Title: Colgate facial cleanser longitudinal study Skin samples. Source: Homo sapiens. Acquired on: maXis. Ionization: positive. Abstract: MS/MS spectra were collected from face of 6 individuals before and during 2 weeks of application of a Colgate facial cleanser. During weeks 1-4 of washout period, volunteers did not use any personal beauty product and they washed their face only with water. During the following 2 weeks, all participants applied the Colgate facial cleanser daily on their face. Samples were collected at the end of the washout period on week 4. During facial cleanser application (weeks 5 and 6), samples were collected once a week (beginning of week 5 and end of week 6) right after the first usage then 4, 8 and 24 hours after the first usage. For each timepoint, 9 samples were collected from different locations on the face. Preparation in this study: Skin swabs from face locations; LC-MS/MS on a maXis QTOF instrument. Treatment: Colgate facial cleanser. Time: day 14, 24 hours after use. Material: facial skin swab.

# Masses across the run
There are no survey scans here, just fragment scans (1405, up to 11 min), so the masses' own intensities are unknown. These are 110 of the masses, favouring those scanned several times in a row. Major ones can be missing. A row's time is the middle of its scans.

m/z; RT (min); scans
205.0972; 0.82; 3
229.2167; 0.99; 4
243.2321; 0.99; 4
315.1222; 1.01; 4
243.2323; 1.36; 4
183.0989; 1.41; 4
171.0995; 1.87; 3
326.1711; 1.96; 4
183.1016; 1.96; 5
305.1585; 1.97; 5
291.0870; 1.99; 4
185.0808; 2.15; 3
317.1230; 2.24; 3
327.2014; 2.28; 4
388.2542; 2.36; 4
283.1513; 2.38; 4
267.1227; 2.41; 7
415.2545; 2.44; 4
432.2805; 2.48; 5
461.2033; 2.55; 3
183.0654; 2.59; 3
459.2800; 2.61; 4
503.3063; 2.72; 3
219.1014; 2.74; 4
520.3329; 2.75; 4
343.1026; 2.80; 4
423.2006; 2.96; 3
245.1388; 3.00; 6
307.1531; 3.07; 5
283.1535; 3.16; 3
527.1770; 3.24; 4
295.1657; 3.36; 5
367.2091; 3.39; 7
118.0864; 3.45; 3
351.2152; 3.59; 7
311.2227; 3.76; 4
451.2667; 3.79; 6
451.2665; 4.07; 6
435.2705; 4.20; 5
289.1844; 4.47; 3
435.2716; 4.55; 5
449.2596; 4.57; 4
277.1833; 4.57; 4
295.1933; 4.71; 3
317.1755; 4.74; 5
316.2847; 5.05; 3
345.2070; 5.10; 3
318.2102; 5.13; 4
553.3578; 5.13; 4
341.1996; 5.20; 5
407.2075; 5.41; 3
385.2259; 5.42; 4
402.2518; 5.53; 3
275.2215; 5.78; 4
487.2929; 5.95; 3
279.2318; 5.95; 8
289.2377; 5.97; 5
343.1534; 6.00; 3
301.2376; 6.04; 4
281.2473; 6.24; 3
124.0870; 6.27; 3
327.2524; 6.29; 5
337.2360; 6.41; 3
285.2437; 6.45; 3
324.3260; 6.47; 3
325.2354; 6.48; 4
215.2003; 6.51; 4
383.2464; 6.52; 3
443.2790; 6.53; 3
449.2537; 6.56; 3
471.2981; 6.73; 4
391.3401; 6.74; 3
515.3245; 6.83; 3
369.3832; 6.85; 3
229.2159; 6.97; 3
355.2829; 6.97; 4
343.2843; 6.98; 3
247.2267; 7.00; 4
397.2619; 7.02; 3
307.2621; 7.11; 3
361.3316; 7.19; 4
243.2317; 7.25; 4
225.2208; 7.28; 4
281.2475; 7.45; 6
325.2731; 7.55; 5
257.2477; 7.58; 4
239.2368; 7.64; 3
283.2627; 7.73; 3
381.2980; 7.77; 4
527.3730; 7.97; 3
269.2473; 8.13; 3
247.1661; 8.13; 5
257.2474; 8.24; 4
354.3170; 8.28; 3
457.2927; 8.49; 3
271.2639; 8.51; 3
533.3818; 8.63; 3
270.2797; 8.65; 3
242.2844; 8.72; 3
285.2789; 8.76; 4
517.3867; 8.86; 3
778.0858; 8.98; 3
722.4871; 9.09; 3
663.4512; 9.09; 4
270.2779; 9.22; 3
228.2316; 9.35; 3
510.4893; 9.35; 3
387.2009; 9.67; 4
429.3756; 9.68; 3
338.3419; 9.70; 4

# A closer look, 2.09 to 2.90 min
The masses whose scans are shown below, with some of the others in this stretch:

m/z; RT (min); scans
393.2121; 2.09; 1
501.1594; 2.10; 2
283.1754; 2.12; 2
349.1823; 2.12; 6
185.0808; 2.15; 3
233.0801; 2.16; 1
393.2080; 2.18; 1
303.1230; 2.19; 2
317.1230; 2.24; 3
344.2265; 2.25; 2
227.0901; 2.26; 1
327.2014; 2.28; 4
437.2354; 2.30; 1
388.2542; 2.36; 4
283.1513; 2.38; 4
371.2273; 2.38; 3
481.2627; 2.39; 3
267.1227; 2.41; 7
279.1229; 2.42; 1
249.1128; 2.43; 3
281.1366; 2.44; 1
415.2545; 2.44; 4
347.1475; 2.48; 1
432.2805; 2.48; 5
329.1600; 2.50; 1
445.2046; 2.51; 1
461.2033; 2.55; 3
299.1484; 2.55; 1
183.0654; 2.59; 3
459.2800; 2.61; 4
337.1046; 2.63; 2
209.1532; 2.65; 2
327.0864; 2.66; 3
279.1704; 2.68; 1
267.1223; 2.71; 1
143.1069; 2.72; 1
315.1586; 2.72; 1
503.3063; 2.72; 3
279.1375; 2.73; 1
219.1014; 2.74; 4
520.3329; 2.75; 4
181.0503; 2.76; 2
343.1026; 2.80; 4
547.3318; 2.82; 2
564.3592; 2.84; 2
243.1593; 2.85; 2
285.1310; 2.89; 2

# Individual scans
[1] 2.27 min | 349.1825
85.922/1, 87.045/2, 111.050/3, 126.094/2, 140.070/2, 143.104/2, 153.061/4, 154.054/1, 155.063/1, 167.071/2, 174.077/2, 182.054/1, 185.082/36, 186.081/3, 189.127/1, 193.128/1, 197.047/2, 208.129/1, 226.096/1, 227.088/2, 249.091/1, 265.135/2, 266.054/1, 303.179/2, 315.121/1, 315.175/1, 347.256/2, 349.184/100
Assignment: [M+Na]+ of C14H30O8: heptaethylene glycol, OCCOCCOCCOCCOCCOCCOCCO. Another ion of the same compound would help confirm this. (p = 0.93).
Annotated peaks: 167.071 = C9H11O3+; 185.082 = C9H13O4+; 303.179 = C13H28NaO6+ (loss of CH2O2); 349.184 = precursor

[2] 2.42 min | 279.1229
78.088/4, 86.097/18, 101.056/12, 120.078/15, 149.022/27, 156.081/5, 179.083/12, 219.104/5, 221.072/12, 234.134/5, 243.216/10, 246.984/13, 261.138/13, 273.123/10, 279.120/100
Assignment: By mass alone: 156.081 C11H10N+, 86.097 C5H12N+. Commonly read as 86.097 (leucine or isoleucine immonium), though other structures fit. No confident formula. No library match.

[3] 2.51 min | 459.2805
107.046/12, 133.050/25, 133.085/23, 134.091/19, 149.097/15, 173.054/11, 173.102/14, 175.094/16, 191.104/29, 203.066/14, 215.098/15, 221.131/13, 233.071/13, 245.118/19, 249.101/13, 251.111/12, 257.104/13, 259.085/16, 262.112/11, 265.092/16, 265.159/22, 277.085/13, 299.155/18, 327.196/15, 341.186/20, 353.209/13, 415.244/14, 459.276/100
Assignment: Ion formula C20H43O11+; adduct and structure open. This scan alone may not settle the call. Much of the strong signal is not assigned to this ion.

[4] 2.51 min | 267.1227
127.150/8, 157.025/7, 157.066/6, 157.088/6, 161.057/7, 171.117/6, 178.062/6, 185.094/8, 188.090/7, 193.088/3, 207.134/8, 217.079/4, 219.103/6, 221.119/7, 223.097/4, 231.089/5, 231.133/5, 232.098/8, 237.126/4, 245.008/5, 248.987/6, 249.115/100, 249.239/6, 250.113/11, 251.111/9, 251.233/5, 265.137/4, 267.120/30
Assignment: Tentative composition C14H19O5+.

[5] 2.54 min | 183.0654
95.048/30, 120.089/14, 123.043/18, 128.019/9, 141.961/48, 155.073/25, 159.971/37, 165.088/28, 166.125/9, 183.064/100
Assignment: Ion formula C9H11O4+; adduct and structure open.

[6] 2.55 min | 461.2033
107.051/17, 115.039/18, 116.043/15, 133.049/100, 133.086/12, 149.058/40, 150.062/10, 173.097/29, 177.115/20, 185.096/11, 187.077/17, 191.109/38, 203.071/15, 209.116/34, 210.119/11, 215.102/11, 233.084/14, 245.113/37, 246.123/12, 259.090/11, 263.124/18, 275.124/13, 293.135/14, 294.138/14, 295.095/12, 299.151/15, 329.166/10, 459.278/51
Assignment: Ion formula C21H33O11+; adduct and structure open. This scan alone may not settle the call. Much of the strong signal is not assigned to this ion.

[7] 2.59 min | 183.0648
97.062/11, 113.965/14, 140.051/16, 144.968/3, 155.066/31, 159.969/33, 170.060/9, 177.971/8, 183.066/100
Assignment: Likely formula C9H10O4 ([M+H]+, ion C9H11O4+).

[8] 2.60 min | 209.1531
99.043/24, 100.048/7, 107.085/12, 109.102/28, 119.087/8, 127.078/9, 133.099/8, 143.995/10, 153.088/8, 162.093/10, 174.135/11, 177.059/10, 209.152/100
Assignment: Likely formula C13H20O2 ([M+H]+, ion C13H21O2+).

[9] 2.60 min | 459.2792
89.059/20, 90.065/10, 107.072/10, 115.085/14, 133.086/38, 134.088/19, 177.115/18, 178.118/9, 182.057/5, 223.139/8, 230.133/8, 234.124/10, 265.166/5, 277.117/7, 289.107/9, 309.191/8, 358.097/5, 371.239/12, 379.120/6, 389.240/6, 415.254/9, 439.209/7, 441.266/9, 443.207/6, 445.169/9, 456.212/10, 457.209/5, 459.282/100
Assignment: [M+H]+ of C20H42O11, probably decaethylene glycol, OCCOCCOCCOCCOCCOCCOCCOCCOCCOCCO.

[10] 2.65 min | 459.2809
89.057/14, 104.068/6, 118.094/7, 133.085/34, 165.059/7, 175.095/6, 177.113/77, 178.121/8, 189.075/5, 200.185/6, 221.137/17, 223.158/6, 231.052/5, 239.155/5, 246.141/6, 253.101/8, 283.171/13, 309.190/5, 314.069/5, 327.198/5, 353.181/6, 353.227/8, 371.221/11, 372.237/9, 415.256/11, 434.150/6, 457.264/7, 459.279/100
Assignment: [M+H]+ of C20H42O11, probably decaethylene glycol, OCCOCCOCCOCCOCCOCCOCCOCCOCCOCCO. This scan alone may not settle the call. (p = 0.77).
Candidates for C20H42O11 [M+H]+, with the chance of each: 0.77 decaethylene glycol, OCCOCCOCCOCCOCCOCCOCCOCCOCCOCCO; 0.05 COC(COCCOCCOCCOCCOCCOCCOCCOCCO)OC; 0.04 CCOC(O)COCCOCCOCCOCCOCCOCCOCCOCCO; 0.14 other
Annotated peaks: 133.085 = C6H13O3+ (*CCOCCOCCO); 175.095 = C8H15O4+; 177.113 = C8H17O4+ (*CCOCCOCCOCCO); 189.075 = C8H13O5+; 221.137 = C10H21O5+ (*CCOCCOCCOCCOCCO); 309.190 = C14H29O7+ (*CCOCCOCCOCCOCCOCCOCCO); 415.256 = C18H39O10+ (loss of C2H4O); 459.279 = precursor

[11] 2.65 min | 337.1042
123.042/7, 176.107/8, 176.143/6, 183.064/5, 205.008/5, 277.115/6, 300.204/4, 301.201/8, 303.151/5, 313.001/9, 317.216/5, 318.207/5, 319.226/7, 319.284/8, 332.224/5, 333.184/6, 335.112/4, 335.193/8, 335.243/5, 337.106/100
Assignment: Ion formula C18H18NaO5+; adduct and structure open. Another ion of the same compound would help confirm this.

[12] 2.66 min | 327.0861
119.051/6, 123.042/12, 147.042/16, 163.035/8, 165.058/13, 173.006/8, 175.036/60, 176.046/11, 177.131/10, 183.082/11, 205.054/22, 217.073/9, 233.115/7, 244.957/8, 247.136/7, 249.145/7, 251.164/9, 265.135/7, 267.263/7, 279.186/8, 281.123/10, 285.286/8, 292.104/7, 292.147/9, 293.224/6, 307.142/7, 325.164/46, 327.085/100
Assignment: Ion formula C18H15O6+; adduct and structure open. This scan alone may not settle the call. Much of the strong signal is not assigned to this ion.

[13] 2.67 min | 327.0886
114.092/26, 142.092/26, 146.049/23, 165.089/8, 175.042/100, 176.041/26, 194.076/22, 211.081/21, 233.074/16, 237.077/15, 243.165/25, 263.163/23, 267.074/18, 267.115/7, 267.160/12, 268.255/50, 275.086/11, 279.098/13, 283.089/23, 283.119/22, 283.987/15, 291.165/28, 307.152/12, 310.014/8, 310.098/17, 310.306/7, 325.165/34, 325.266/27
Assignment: Tentative composition C18H15O6+. This scan alone may not settle the call. Much of the strong signal is not assigned to this ion.

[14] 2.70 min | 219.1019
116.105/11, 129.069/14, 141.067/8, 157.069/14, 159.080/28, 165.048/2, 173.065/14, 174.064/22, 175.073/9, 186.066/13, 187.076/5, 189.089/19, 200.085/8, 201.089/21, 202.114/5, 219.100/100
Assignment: Ion formula C13H15O3+; adduct and structure open.

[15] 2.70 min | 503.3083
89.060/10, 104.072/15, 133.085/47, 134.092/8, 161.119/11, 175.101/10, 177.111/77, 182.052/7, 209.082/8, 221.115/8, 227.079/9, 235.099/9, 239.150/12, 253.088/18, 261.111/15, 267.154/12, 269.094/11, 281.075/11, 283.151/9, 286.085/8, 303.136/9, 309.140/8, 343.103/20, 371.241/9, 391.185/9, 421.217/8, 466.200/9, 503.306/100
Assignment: [M+H]+ of C22H46O12, probably undecaethylene glycol, OCCOCCOCCOCCOCCOCCOCCOCCOCCOCCOCCO.

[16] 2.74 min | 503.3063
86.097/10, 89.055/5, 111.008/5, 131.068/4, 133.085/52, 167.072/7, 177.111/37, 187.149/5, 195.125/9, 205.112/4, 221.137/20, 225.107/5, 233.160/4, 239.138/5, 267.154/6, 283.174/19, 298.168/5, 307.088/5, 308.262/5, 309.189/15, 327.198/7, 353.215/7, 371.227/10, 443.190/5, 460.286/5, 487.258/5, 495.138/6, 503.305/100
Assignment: By mass alone: 111.008 C5H3O3+, 86.097 C5H12N+. Commonly read as 86.097 (leucine or isoleucine immonium), though other structures fit. No confident formula. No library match.

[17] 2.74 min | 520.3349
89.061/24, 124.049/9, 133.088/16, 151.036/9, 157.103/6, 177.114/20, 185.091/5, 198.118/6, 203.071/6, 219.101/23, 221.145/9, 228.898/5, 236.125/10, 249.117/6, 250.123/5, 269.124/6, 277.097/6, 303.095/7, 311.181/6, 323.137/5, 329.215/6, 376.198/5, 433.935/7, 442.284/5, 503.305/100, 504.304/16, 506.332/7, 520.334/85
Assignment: Comes out with scan 15, and together they fit one molecule, C22H46O12, as [M+H]+ there and [M+NH4]+ here. [M+NH4]+ of C22H46O12; best candidate, uncertain: undecaethylene glycol, OCCOCCOCCOCCOCCOCCOCCOCCOCCOCCOCCO. This scan alone may not settle the call. (p = 0.68).
Candidates for C22H46O12 [M+NH4]+, with the chance of each: 0.68 undecaethylene glycol, OCCOCCOCCOCCOCCOCCOCCOCCOCCOCCOCCO; 0.32 other
Annotated peaks: 89.061 = C4H9O2+; 203.071 = C12H11O3+; 219.101 = C13H15O3+; 250.123 = C17H16NO+; 269.124 = C10H21O8+; 503.305 = C22H47O12+ (loss of NH3); 504.304 = C21H46NO12+ (loss of CH4); 520.334 = precursor

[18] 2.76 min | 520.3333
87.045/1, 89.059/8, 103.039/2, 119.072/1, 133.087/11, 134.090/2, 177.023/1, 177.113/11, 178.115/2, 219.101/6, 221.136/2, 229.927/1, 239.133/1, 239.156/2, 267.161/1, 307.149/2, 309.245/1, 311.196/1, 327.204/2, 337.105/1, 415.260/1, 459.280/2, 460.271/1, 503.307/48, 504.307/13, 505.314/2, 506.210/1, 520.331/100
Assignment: Elutes with scan 15, and together they fit one molecule, C22H46O12, as [M+H]+ there and [M+NH4]+ here. [M+NH4]+ of C22H46O12, probably undecaethylene glycol, OCCOCCOCCOCCOCCOCCOCCOCCOCCOCCOCCO. (p = 0.83).
Candidates for C22H46O12 [M+NH4]+, with the chance of each: 0.83 undecaethylene glycol, OCCOCCOCCOCCOCCOCCOCCOCCOCCOCCOCCO; 0.17 other
Annotated peaks: 89.059 = C4H9O2+ (*CCOCCO); 103.039 = C4H7O3+; 133.087 = C6H13O3+ (*CCOCCOCCO); 177.113 = C8H17O4+ (*CCOCCOCCOCCO); 219.101 = C13H15O3+; 221.136 = C10H21O5+ (*CCOCCOCCOCCOCCO); 503.307 = C22H47O12+ (loss of NH3); 520.331 = precursor

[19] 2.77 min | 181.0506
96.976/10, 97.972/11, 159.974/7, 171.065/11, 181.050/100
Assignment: Tentative composition C9H9O4+. This scan alone may not settle the call.

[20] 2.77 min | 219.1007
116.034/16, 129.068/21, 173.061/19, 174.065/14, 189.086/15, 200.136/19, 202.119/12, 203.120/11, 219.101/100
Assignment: Tentative composition C13H15O3+.

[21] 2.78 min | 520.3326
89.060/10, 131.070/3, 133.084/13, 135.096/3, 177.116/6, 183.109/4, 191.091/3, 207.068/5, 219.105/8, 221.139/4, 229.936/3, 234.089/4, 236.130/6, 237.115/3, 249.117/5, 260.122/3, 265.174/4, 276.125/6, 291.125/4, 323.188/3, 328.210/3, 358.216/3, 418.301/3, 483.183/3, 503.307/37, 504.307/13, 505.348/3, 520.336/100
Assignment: Comes out with scan 15, and together they fit one molecule, C22H46O12, as [M+H]+ there and [M+NH4]+ here. That would make the ion C22H50NO12+.
Annotated peaks: 89.060 = C4H9O2+; 131.070 = C6H11O3+; 191.091 = C8H15O5+; 221.139 = C10H21O5+; 236.130 = C13H18NO3+; 276.125 = C15H18NO4+; 503.307 = C22H47O12+ (loss of NH3); 520.336 = precursor

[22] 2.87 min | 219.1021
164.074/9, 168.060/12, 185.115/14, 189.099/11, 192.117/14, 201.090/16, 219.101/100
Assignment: Tentative composition C13H15O3+. This scan alone may not settle the call.

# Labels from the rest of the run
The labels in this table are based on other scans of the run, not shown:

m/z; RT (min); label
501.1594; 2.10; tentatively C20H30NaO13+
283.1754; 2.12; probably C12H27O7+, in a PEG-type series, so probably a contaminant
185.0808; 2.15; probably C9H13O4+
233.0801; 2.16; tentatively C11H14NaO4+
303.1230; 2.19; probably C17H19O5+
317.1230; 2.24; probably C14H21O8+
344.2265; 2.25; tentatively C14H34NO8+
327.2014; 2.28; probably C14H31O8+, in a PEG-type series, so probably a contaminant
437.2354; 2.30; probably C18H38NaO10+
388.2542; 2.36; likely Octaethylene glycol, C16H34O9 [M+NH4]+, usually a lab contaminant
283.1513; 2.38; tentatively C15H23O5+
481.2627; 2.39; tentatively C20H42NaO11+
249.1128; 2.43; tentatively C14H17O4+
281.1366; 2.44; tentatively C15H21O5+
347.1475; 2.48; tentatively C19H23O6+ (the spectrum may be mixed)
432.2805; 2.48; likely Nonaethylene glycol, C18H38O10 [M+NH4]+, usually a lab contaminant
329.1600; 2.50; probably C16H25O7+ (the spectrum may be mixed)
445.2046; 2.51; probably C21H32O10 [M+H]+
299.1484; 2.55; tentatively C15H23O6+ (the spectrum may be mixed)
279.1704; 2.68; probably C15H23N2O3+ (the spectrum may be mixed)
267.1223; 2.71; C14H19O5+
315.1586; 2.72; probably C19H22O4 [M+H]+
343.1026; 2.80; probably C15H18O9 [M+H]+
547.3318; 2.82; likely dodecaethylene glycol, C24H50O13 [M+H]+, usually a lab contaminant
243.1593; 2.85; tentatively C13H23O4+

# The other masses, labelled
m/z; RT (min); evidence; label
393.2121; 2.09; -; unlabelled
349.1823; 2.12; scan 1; likely heptaethylene glycol, C14H30O8 [M+Na]+, usually a lab contaminant
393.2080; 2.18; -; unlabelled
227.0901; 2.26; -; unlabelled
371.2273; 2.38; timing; probably [M+H]+ of the molecule that gives 388.2542 (likely Octaethylene glycol), usually a lab contaminant
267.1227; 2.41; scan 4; tentatively C14H19O5+
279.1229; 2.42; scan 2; unlabelled
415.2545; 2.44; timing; probably [M+H]+ of the molecule that gives 432.2805 (likely Nonaethylene glycol), usually a lab contaminant
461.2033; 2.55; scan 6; probably C21H33O11+ (the spectrum may be mixed)
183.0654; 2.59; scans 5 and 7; probably C9H10O4 [M+H]+
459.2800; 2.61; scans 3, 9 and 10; likely decaethylene glycol, C20H42O11 [M+H]+, usually a lab contaminant
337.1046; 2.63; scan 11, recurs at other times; probably C18H18NaO5+ (perhaps background, or a peak's tail)
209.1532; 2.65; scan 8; probably C13H20O2 [M+H]+
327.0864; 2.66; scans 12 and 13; probably C18H15O6+ (the spectrum may be mixed)
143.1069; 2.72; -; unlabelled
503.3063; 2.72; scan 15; likely undecaethylene glycol, C22H46O12 [M+H]+, usually a lab contaminant
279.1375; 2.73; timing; probably [M+H-2H2O]+ of the molecule that gives 315.1586 (C19H22O4)
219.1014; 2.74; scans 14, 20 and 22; probably C13H15O3+
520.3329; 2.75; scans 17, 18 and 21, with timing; probably [M+NH4]+ of the molecule that gives 503.3063 (likely undecaethylene glycol), usually a lab contaminant
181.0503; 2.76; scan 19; tentatively C9H9O4+
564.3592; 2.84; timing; probably [M+NH4]+ of the molecule that gives 547.3318 (likely dodecaethylene glycol), usually a lab contaminant
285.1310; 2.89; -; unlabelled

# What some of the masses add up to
- At 2.36 min, 2 masses probably come from one molecule, likely Octaethylene glycol (C16H34O9), usually a lab contaminant: 388.2542 [M+NH4]+ and 371.2273 [M+H]+.
- At 2.48 min, 2 masses probably come from one molecule, likely Nonaethylene glycol (C18H38O10), usually a lab contaminant: 432.2805 [M+NH4]+ and 415.2545 [M+H]+.
- At 2.72 min, 2 masses probably come from one molecule, C19H22O4: 315.1586 [M+H]+ and 279.1375 [M+H-2H2O]+.
- At 2.72 min, 2 masses probably come from one molecule, likely undecaethylene glycol (C22H46O12), usually a lab contaminant: 503.3063 [M+H]+ and 520.3329 [M+NH4]+.
- At 2.82 min, 2 masses probably come from one molecule, likely dodecaethylene glycol (C24H50O13), usually a lab contaminant: 547.3318 [M+H]+ and 564.3592 [M+NH4]+.